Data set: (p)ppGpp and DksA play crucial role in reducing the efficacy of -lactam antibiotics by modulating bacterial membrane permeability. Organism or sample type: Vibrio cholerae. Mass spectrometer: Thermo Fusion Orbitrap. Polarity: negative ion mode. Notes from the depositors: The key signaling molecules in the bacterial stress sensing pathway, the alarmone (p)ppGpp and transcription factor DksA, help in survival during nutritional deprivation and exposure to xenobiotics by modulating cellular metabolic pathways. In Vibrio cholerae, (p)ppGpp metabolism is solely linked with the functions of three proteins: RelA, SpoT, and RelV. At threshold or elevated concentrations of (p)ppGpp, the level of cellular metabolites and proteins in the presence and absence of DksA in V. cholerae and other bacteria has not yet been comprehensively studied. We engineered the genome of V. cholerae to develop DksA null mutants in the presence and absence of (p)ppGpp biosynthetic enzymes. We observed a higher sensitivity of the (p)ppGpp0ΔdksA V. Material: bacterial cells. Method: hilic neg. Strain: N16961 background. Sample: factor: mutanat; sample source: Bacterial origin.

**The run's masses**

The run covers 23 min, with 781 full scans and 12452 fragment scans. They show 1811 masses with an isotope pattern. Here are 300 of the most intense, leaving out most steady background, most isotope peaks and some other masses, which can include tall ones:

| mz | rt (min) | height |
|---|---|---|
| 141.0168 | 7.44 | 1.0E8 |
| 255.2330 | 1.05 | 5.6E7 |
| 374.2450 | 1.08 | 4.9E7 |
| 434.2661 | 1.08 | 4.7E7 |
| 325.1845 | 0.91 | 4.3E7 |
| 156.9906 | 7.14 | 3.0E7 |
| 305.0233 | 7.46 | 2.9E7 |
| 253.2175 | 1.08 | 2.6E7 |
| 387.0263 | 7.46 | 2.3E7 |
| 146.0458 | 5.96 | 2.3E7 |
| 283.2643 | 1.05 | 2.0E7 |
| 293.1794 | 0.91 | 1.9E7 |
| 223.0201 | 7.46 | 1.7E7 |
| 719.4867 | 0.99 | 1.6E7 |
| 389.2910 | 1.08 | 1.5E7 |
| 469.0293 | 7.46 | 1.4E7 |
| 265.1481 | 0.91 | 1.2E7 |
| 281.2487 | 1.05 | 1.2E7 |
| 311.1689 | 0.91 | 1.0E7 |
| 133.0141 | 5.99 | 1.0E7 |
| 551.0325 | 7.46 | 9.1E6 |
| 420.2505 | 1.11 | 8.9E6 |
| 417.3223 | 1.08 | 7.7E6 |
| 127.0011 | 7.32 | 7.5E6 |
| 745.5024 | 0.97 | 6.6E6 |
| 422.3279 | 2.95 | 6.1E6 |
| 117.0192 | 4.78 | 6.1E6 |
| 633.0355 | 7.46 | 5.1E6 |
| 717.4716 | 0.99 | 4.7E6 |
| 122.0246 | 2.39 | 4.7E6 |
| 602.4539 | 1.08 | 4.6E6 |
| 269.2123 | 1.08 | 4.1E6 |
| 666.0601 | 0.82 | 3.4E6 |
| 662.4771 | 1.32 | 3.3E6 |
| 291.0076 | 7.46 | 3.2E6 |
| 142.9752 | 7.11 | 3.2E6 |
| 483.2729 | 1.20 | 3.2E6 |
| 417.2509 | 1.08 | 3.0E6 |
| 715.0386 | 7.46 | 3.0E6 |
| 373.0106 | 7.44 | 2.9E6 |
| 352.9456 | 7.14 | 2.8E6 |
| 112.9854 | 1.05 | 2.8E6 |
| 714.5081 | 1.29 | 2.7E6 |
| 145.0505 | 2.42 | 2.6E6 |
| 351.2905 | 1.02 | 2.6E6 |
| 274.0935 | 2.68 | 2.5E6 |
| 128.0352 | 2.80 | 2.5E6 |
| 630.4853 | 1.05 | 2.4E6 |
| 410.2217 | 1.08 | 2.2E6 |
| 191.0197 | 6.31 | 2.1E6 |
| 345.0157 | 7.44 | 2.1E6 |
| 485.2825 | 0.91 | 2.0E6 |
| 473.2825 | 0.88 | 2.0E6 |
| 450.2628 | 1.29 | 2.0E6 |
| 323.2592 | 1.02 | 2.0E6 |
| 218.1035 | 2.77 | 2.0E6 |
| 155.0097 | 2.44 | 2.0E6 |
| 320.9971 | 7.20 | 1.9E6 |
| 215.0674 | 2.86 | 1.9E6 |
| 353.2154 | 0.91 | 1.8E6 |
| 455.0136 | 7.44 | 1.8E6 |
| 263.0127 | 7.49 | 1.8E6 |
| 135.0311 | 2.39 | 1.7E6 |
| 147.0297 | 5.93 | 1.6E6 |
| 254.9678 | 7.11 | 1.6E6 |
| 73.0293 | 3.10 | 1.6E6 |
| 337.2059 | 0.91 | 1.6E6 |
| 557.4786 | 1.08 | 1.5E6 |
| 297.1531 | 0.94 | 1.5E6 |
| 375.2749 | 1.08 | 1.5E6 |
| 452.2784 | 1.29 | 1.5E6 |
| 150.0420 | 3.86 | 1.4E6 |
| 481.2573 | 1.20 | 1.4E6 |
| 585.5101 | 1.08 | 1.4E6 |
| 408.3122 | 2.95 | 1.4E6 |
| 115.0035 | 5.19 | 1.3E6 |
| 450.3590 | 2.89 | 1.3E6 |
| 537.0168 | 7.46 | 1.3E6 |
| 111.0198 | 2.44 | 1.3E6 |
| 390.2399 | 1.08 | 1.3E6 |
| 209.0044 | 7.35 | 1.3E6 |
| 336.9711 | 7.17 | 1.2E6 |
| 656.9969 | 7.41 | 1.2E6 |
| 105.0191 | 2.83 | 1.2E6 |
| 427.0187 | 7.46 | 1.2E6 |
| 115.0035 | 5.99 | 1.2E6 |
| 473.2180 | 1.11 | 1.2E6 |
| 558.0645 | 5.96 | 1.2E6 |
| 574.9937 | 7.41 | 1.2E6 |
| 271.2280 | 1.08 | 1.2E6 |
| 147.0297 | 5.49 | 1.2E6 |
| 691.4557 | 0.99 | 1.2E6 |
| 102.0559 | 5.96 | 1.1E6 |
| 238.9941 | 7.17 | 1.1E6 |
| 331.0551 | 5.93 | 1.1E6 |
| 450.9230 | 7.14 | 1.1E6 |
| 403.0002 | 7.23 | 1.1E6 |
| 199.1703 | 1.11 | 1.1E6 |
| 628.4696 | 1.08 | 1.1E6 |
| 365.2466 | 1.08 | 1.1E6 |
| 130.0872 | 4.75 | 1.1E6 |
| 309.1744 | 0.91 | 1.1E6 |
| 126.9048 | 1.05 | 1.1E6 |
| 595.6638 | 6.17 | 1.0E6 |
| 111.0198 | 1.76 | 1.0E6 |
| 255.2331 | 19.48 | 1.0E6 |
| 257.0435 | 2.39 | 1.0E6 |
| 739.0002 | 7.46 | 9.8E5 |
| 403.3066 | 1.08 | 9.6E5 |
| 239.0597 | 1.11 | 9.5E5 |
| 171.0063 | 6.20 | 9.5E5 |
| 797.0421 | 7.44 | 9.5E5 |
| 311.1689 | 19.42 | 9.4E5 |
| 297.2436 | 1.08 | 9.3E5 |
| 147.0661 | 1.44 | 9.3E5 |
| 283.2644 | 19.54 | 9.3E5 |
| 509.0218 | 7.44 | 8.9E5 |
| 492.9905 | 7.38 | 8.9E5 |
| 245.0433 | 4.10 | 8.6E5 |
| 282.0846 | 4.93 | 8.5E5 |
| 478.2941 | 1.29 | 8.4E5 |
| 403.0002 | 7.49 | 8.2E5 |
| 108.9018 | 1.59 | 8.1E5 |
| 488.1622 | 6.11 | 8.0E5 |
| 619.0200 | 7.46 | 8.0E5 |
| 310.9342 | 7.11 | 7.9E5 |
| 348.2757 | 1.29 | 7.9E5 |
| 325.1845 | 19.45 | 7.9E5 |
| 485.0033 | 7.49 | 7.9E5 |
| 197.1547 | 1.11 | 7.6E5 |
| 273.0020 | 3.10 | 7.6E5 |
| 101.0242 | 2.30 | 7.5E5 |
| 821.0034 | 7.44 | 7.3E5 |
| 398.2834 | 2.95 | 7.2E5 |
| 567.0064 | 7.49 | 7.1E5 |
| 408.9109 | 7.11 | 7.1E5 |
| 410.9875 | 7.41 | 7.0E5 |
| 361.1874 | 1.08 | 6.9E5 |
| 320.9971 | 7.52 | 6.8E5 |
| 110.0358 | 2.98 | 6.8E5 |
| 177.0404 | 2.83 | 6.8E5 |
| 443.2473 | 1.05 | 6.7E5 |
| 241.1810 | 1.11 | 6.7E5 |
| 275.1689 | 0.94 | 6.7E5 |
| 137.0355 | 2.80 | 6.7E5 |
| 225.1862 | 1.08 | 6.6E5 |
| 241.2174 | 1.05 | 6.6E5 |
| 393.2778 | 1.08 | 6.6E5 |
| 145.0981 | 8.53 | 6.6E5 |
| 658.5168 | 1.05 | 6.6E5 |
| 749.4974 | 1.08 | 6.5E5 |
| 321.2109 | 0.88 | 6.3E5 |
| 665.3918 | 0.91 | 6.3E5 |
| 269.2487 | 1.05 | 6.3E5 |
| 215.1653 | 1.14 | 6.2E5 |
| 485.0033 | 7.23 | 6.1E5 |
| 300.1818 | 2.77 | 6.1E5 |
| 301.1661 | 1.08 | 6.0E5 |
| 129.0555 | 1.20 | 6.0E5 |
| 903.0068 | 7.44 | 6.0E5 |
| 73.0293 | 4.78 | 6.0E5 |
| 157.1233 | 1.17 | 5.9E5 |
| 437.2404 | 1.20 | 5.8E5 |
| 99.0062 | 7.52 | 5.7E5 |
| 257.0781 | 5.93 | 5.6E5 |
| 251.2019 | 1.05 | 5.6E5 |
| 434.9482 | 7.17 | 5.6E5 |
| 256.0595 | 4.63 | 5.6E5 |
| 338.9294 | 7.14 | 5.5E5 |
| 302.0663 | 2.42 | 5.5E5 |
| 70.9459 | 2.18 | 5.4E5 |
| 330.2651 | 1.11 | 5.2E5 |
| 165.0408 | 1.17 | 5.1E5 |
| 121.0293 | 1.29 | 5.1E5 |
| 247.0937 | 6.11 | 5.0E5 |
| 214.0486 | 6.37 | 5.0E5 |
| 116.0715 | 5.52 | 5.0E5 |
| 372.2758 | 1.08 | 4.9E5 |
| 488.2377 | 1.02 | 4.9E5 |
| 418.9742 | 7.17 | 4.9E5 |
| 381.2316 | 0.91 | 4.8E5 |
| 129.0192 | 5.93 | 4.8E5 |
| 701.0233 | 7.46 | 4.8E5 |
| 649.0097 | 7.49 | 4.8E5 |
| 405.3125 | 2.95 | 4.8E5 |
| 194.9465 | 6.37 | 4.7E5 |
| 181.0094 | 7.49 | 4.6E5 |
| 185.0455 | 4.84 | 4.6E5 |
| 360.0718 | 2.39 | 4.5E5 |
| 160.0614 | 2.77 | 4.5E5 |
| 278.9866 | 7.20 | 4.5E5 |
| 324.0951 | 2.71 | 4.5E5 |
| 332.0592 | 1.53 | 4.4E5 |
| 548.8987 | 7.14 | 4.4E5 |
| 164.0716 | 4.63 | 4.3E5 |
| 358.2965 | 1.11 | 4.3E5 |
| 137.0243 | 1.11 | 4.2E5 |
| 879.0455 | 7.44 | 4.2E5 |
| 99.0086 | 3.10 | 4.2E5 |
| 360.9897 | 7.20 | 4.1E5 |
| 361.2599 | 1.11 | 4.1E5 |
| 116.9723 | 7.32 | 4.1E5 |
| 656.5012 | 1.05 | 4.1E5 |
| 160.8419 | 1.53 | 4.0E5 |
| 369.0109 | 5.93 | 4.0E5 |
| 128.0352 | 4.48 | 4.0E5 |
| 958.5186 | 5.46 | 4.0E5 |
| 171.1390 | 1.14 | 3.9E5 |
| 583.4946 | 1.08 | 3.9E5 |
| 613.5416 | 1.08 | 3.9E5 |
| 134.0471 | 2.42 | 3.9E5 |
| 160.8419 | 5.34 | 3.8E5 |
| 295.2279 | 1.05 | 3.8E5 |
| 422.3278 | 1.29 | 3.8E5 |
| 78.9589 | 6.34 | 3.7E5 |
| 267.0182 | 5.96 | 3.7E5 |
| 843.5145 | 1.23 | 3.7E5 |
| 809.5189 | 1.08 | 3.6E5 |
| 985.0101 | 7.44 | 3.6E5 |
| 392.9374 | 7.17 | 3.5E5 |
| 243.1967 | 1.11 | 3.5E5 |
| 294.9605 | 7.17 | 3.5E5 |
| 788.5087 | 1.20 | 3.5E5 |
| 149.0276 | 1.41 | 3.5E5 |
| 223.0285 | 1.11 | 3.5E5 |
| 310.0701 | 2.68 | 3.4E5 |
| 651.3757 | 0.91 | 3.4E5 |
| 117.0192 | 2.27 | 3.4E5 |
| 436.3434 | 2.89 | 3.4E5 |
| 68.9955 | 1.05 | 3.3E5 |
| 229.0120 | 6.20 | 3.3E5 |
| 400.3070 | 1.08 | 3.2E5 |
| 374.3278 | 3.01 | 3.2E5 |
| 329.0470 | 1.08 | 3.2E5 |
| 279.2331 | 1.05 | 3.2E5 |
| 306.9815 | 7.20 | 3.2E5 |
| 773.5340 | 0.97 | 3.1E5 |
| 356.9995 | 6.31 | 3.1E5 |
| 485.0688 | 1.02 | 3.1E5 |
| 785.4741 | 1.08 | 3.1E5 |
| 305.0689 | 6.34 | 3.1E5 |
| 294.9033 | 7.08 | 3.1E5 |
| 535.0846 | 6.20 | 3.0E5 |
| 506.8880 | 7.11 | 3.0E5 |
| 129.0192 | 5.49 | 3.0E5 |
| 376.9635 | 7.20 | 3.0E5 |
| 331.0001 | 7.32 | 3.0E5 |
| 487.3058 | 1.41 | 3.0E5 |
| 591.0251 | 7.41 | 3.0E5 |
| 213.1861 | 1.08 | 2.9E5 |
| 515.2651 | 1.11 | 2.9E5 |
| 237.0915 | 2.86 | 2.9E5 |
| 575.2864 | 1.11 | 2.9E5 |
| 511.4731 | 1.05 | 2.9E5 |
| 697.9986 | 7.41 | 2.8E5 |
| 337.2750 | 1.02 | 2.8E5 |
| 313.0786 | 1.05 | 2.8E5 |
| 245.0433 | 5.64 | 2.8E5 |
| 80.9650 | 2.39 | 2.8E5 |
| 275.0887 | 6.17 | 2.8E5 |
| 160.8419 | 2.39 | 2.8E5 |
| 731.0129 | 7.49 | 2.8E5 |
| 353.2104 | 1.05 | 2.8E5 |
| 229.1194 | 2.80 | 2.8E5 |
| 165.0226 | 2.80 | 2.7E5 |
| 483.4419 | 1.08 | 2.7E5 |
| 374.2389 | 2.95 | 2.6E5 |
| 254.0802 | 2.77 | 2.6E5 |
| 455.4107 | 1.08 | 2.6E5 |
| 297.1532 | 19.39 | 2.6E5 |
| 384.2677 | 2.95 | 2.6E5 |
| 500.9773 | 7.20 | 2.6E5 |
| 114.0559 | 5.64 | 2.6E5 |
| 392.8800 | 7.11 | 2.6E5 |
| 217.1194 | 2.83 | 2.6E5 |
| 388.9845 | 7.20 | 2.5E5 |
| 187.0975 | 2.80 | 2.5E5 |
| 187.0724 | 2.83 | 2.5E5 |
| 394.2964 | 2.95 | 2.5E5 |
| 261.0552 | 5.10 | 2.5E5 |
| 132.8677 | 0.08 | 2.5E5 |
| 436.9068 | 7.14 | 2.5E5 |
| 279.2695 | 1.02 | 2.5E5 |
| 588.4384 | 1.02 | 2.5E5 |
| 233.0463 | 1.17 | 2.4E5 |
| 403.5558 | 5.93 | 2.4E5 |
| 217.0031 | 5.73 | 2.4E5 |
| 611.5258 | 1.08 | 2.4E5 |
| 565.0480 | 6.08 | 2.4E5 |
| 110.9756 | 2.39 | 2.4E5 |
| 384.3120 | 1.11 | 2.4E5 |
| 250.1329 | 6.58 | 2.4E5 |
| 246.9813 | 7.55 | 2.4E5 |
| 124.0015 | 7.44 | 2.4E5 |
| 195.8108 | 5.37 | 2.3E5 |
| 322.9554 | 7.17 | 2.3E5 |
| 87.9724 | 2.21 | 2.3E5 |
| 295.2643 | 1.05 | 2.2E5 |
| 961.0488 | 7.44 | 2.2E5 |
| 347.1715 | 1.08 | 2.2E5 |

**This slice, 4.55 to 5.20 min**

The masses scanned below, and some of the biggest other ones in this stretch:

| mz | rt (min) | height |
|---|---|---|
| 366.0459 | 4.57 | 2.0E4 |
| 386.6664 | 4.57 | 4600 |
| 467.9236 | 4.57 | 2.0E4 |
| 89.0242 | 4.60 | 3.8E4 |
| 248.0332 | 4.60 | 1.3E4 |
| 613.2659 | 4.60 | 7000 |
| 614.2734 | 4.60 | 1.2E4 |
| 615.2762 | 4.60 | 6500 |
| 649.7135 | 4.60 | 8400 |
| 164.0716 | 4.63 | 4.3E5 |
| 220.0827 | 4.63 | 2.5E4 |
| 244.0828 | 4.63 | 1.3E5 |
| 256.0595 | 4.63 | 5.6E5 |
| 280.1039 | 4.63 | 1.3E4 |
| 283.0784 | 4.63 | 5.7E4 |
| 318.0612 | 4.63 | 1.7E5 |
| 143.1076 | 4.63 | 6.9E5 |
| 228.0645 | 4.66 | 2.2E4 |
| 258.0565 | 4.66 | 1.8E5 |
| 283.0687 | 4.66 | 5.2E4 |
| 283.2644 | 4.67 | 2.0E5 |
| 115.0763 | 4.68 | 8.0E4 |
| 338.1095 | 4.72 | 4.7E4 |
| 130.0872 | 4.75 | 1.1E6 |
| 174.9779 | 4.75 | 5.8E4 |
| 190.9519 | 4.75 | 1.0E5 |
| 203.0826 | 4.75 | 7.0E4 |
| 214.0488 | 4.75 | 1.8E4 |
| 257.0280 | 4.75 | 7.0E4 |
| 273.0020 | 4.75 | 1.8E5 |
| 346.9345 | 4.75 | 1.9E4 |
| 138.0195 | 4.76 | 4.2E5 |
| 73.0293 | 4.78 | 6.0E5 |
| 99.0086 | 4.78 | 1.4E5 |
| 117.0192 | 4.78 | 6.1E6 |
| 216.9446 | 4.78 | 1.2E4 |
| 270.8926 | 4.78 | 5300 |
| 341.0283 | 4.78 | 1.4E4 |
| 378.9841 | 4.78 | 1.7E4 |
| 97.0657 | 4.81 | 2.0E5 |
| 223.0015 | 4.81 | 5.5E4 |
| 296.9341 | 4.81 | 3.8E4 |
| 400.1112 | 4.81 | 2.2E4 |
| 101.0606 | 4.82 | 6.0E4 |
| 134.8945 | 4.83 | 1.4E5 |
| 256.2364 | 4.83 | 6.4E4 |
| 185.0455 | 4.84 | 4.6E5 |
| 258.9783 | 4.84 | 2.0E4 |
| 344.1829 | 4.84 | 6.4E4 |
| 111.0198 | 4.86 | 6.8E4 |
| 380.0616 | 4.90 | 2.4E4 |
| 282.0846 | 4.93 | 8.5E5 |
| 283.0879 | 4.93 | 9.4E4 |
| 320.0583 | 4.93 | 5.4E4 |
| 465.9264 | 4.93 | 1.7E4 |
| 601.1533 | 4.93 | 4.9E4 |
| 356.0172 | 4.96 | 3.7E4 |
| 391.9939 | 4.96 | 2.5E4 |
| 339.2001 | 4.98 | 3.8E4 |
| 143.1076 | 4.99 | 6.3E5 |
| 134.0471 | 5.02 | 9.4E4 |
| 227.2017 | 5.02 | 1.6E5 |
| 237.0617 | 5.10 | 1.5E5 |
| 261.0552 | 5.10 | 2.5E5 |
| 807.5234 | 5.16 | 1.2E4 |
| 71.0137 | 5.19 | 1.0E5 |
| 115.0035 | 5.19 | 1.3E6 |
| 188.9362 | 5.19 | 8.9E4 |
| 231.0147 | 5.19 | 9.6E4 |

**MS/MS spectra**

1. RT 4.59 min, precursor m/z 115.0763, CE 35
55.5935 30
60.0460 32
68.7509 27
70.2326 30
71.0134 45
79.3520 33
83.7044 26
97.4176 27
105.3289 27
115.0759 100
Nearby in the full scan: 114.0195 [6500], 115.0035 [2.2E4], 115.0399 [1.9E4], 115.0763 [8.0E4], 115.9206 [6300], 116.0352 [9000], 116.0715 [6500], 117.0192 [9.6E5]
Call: Tentative composition C6H11O2-. This scan alone may not settle the call. Much of the strong signal is not assigned to this ion.

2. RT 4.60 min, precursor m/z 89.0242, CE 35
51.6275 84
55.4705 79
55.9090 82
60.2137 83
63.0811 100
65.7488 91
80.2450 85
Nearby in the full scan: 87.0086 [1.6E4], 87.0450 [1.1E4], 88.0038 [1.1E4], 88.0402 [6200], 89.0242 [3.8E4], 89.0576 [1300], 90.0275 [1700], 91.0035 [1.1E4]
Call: Tentative composition C3H5O3-. May be an in-source fragment. Much of the strong signal is not assigned to this ion.

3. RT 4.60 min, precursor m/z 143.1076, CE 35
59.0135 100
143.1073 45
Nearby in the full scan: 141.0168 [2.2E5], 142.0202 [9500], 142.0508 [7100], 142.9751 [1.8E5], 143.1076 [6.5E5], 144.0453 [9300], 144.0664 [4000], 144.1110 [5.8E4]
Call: Ion C8H15O2-, likely [M-H]- of C8H16O2; structure open. This scan alone may not settle the call. Confidence 0.72.
Candidates for C8H16O2 [M-H]-, with the chance of each:
Hexyl acetate, CCCCCCOC(C)=O, p=0.22
other, p=0.78
Peaks:
m/z 59.0135 C2H3O2-
m/z 143.1073 precursor

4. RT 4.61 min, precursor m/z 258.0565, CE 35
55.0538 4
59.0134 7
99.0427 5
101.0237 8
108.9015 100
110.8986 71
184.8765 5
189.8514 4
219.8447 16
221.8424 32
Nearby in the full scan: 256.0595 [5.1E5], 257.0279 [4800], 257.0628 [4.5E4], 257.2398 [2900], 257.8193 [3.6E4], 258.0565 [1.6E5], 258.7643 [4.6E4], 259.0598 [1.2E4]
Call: Likely inorganic or metal-containing ion. Confidence 0.80.

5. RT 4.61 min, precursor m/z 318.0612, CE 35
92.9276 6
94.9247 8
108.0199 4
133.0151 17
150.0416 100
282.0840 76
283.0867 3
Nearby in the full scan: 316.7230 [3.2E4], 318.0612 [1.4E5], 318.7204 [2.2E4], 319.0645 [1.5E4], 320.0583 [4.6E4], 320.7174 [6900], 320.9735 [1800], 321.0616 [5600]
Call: Likely Guanosine, Nc1nc2c(ncn2C2OC(CO)C(O)C2O)c(=O)[nH]1 (C10H13N5O5, [M+Cl]-). Confidence 0.87. Likely class: Purine nucleosides.
Candidates for C10H13N5O5 [M+Cl]-, with the chance of each:
Guanosine, Nc1nc2c(ncn2C2OC(CO)C(O)C2O)c(=O)[nH]1, p=0.87
other, p=0.13
Peaks:
m/z 108.0199 C4H2N3O-
m/z 150.0416 C5H4N5O- (*n1cnc2c(=O)[nH]c(N)nc21)
m/z 282.0840 C10H12N5O5-

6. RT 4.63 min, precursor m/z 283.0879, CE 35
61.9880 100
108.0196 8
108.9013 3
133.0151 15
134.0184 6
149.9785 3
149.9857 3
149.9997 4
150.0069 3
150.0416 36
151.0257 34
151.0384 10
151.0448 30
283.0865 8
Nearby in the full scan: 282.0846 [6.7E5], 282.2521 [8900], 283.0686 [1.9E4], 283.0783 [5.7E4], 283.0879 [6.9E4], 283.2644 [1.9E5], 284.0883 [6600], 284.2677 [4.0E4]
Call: Ion formula C10H12N5O5-; adduct and structure open. The selected precursor is its M+1 isotope peak. Confidence 0.97. The spectrum may be mixed.

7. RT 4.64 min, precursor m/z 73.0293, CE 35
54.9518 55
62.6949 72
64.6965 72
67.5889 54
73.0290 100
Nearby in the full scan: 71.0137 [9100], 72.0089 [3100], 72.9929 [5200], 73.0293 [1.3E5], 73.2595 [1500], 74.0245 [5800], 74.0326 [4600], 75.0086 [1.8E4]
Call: Ion formula C3H5O2-; adduct and structure open. May be an in-source fragment. Much of the strong signal is not assigned to this ion.

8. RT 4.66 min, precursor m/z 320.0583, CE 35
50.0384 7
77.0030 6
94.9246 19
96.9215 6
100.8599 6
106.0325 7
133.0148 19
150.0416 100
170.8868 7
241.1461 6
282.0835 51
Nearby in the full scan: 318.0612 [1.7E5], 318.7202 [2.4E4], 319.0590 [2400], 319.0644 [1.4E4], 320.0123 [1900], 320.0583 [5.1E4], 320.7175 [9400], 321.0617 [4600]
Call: Tentatively Guanosine, Nc1nc2c(ncn2C2OC(CO)C(O)C2O)c(=O)[nH]1 or a related isomer (C10H13N5O5, [M+Cl]-). The selected precursor is its M+2 isotope peak. Confidence 0.56.

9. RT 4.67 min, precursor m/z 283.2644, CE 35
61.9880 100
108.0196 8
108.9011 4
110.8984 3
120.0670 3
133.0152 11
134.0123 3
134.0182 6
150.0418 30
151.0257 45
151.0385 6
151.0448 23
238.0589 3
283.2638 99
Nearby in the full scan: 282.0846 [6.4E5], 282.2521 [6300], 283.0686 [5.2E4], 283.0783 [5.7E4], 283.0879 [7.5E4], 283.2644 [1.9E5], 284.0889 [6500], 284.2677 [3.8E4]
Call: Ion formula C18H35O2-; adduct and structure open. Much of the strong signal is not assigned to this ion. The spectrum may be mixed.

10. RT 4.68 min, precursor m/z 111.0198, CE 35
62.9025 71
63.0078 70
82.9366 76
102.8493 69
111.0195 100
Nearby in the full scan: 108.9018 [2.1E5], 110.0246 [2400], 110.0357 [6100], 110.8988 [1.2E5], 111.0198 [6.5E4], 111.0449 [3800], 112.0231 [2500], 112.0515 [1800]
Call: Likely inorganic or metal-containing ion. Confidence 0.65. The spectrum may be mixed.

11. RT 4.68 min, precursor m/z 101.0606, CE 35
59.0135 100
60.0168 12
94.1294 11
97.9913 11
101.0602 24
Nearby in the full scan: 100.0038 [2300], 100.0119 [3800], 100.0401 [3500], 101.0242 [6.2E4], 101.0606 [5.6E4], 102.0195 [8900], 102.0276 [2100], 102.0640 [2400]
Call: Tentative composition C5H9O2-. Confidence 0.54. The spectrum may be mixed.
Peaks:
m/z 59.0135 C2H3O2-
m/z 101.0602 precursor

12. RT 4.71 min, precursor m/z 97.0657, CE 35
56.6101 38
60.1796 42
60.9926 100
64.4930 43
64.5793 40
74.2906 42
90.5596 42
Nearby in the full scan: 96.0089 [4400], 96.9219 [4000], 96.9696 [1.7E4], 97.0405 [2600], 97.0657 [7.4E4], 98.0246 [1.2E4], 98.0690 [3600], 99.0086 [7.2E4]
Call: Ion formula C6H9O-; adduct and structure open. May be an in-source fragment. Much of the strong signal is not assigned to this ion.

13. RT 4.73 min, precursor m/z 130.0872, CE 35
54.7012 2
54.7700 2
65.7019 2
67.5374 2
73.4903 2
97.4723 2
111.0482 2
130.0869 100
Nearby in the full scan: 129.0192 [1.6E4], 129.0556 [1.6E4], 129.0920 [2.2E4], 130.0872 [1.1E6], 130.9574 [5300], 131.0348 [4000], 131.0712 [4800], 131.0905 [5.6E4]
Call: Ion formula C6H12NO2-; adduct and structure open. This scan alone may not settle the call.

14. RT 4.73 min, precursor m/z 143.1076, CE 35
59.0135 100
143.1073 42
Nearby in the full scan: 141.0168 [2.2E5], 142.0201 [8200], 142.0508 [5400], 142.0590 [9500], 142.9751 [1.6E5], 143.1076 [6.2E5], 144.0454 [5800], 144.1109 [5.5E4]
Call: Ion C8H15O2-, likely [M-H]- of C8H16O2; structure open. This scan alone may not settle the call. Confidence 0.89.
Candidates for C8H16O2 [M-H]-, with the chance of each:
Hexyl acetate, CCCCCCOC(C)=O, p=0.23
other, p=0.77
Peaks:
m/z 59.0135 C2H3O2-
m/z 143.1073 precursor

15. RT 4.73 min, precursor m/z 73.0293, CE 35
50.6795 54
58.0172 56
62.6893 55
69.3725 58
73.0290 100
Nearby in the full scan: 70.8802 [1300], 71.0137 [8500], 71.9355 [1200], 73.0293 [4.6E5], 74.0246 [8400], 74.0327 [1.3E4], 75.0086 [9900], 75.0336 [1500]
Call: Ion formula C3H5O2-; adduct and structure open. May be an in-source fragment. Much of the strong signal is not assigned to this ion.

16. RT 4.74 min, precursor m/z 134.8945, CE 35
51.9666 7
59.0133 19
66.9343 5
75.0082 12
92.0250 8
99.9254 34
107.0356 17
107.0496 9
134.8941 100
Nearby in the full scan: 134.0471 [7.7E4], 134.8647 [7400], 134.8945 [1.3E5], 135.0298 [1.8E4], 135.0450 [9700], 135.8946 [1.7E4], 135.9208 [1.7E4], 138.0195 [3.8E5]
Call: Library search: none. No confident formula.

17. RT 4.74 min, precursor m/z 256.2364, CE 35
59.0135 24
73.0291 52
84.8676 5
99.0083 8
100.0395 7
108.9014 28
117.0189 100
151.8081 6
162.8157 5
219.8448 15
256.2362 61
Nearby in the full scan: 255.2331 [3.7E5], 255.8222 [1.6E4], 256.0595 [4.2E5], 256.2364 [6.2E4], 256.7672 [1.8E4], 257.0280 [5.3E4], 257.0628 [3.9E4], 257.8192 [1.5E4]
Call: Ion formula C16H31O2-; adduct and structure open. The selected precursor is its M+1 isotope peak. The spectrum may be mixed.

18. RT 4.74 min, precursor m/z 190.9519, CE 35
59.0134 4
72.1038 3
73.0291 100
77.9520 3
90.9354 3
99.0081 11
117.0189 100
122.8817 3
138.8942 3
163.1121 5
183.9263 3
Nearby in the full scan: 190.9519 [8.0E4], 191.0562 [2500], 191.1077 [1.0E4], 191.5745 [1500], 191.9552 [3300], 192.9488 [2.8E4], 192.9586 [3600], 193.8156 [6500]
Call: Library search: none. No confident formula.

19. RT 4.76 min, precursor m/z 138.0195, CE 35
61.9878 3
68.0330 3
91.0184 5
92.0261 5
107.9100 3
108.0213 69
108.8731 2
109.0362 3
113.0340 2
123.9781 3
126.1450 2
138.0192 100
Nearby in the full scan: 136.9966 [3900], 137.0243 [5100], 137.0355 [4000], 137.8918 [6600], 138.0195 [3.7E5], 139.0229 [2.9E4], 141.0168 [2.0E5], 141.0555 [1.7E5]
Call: Ion C6H4NO3-, likely [M-H]- of C6H5NO3; structure open.

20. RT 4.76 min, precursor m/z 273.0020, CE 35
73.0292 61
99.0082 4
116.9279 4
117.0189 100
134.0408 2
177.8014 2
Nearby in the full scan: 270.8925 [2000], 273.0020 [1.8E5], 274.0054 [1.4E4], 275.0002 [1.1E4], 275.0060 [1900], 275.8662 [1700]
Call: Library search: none. Candidate ion formulas, none certain: C6H10O10P- 0.86. Top candidate: [M-H]- of C6H11O10P. Assuming C6H10O10P-: assigned ions: 117.0189 C4H5O4-, 99.0082 C4H3O3-, 73.0292 C3H5O2-.

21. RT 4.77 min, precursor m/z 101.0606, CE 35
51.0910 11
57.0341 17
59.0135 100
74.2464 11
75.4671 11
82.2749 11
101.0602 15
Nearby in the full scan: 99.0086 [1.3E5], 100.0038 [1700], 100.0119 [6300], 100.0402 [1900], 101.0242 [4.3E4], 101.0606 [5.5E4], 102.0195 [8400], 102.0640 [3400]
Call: Ion C5H9O2-, likely [M-H]- of C5H10O2; structure open. Confidence 0.75.
Candidates for C5H10O2 [M-H]-, with the chance of each:
Propyl acetate, CCCOC(C)=O, p=0.18
Isopropyl acetate, CC(=O)OC(C)C, p=0.11
Methyl isobutyrate, COC(=O)C(C)C, p=0.05
isovalerate, CC(C)CC(=O)O, p=0.05
pent-4-ene-2,2-diol, C=CCC(C)(O)O, p=0.04
other, p=0.57
Peaks:
m/z 57.0341 C3H5O-
m/z 59.0135 C2H3O2-
m/z 101.0602 precursor

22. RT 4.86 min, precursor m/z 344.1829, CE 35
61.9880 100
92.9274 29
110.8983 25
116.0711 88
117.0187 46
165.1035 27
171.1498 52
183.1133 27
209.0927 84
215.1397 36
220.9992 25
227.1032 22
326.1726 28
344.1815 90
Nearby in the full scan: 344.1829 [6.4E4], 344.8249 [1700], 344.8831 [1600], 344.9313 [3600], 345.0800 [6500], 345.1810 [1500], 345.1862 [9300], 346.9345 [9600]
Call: Tentative composition C15H26N3O6-. Confidence 0.68.
Peaks:
m/z 116.0711 C5H10NO2-
m/z 117.0187 C4H5O4-
m/z 165.1035 C9H13N2O-
m/z 171.1498 C9H19N2O-
m/z 183.1133 C9H15N2O2-
m/z 209.0927 C10H13N2O3-
m/z 215.1397 C10H19N2O3-
m/z 227.1032 C10H15N2O4-
m/z 344.1815 precursor

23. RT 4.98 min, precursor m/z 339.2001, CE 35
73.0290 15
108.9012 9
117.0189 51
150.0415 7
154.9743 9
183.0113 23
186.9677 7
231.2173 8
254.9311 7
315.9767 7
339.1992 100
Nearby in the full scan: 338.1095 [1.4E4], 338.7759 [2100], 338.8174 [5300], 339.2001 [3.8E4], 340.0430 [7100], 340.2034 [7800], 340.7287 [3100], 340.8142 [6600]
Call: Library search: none. No confident formula.

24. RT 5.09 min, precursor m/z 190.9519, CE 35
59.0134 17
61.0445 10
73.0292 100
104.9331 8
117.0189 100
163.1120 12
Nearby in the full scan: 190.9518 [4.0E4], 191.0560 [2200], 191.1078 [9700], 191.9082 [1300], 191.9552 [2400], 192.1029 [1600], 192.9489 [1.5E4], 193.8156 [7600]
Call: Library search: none. No confident formula.

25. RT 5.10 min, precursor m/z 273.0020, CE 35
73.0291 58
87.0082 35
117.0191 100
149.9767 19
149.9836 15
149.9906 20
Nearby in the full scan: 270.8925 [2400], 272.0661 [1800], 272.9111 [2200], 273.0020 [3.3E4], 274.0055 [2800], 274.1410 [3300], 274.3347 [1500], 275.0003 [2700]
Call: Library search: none. Candidate ion formulas, none certain: C6H10O10P- 0.75. Top candidate: [M-H]- of C6H11O10P. Assuming C6H10O10P-: fragment formulas: 117.0191 C4H5O4-, 87.0082 C3H3O3-, 73.0291 C3H5O2-.

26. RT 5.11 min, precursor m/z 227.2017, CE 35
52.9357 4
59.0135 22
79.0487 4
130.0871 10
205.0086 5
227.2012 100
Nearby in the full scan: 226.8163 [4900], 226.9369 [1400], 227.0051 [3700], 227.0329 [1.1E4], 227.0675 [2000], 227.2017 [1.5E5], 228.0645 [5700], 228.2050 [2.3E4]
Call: Ion C14H27O2-, likely [M-H]- of C14H28O2; structure open.

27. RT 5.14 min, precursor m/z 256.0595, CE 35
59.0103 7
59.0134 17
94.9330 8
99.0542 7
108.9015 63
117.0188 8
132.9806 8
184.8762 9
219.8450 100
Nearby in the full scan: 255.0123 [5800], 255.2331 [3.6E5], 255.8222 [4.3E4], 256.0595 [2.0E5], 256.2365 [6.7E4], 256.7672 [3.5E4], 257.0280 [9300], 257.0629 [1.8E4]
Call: Likely inorganic or metal-containing ion. Confidence 0.80.

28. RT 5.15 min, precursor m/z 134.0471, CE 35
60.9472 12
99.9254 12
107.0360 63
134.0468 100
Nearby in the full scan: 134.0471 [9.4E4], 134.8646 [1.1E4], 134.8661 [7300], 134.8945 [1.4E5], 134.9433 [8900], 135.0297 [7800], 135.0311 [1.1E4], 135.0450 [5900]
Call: Tentative composition C5H4N5-. Confidence 0.68.
Peaks:
m/z 107.0360 C4H3N4-
m/z 134.0468 precursor

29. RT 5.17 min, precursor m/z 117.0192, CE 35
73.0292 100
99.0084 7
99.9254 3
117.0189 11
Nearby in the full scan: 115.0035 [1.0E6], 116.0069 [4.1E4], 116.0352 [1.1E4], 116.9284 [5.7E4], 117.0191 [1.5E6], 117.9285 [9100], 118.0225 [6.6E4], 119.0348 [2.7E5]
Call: Likely Succinic acid, O=C(O)CCC(=O)O (C4H6O4, [M-H]-). Confidence 0.72.
Candidates for C4H6O4 [M-H]-, with the chance of each:
Succinic acid, O=C(O)CCC(=O)O, p=0.72
other, p=0.28
Peaks:
m/z 73.0292 C3H5O2-
m/z 99.0084 C4H3O3-
m/z 117.0189 precursor

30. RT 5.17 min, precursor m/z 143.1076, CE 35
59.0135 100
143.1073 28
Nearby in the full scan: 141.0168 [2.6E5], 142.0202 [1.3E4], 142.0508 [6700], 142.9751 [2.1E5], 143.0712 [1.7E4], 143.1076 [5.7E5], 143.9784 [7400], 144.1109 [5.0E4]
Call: Ion C8H15O2-, likely [M-H]- of C8H16O2; structure open. Confidence 0.78.
Candidates for C8H16O2 [M-H]-, with the chance of each:
Hexyl acetate, CCCCCCOC(C)=O, p=0.25
other, p=0.75
Peaks:
m/z 59.0135 C2H3O2-
m/z 143.1073 precursor

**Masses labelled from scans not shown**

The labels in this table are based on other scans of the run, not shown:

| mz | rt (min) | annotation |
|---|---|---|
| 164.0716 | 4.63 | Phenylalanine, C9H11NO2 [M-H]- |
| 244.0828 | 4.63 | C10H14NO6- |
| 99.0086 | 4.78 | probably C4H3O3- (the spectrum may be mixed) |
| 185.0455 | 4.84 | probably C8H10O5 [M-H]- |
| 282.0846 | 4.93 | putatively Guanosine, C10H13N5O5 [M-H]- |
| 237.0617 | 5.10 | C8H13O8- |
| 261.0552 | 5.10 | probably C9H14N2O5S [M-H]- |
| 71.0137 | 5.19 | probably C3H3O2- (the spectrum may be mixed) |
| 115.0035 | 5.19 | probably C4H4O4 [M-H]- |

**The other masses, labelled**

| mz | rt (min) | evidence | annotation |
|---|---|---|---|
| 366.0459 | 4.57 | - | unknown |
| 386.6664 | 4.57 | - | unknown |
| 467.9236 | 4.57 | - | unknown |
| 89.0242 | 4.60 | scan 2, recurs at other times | tentatively C3H5O3- (the spectrum may be mixed) (perhaps background, or a peak's tail) |
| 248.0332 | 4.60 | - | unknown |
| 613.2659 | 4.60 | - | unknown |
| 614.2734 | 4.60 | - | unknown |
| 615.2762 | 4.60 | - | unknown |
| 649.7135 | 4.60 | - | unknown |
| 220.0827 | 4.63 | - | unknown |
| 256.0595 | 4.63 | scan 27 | probably an inorganic or metal-containing ion |
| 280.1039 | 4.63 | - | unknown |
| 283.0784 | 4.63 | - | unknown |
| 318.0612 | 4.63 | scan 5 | likely Guanosine, C10H13N5O5 [M+Cl]- |
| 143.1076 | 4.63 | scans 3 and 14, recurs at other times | probably C8H16O2 [M-H]- (perhaps background, or a peak's tail) |
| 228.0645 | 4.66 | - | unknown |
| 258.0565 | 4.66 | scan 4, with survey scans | probably an isotope peak of 256.0595 |
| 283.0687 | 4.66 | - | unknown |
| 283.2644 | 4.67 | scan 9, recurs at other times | probably C18H35O2- (the spectrum may be mixed) (perhaps background, or a peak's tail) |
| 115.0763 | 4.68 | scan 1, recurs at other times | tentatively C6H11O2- (the spectrum may be mixed) (perhaps background, or a peak's tail) |
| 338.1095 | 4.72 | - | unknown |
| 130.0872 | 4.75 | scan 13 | probably C6H12NO2- |
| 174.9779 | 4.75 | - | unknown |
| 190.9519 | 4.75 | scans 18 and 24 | unknown |
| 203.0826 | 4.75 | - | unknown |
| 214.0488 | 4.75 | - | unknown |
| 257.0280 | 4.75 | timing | probably [2M+Na-2H]- of the molecule that gives 117.0192 (likely Succinic acid) |
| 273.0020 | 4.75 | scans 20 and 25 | unknown |
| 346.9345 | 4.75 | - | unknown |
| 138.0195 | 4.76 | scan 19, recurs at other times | probably C6H5NO3 [M-H]- (perhaps background, or a peak's tail) |
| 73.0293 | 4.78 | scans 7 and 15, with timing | C3H5O2-, probably an in-source fragment of the molecule that gives 117.0192 (likely Succinic acid) |
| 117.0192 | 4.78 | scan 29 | likely Succinic acid, C4H6O4 [M-H]- |
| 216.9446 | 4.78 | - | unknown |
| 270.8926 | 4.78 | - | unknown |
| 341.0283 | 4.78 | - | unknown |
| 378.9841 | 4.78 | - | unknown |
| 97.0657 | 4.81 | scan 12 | probably C6H9O- (the spectrum may be mixed) |
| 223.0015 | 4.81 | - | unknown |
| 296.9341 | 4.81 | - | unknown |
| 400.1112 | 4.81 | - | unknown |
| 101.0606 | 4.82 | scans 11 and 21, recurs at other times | probably C5H10O2 [M-H]- (perhaps background, or a peak's tail) |
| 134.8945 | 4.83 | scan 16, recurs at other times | unknown (perhaps background, or a peak's tail) |
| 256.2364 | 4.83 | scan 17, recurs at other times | perhaps an isotope peak of C16H31O2- (perhaps background, or a peak's tail) |
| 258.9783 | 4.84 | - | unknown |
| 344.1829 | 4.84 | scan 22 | tentatively C15H26N3O6- |
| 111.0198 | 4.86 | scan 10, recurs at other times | probably an inorganic or metal-containing ion (perhaps background, or a peak's tail) |
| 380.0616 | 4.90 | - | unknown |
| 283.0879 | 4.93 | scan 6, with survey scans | probably an isotope peak of 282.0846 |
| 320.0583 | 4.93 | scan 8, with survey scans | probably an isotope peak of 318.0612 |
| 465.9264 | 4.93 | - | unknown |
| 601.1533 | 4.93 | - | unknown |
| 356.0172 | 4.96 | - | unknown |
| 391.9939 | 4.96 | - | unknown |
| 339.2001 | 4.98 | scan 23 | unknown |
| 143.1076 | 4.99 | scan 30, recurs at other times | probably C8H16O2 [M-H]- (perhaps background, or a peak's tail) |
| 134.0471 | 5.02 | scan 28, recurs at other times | tentatively C5H4N5- (perhaps background, or a peak's tail) |
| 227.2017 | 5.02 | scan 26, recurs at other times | probably C14H28O2 [M-H]- (perhaps background, or a peak's tail) |
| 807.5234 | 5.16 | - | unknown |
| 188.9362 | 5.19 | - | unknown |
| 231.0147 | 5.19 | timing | probably [2M-H]- of the molecule that gives 115.0035 (C4H4O4) |

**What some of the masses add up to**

- At 4.78 min, 3 masses probably come from one molecule, likely Succinic acid (C4H6O4): 117.0192 [M-H]-, 257.0280 [2M+Na-2H]- and 73.0293 fragment.
- At 5.19 min, 2 masses probably come from one molecule, C4H4O4: 115.0035 [M-H]- and 231.0147 [2M-H]-.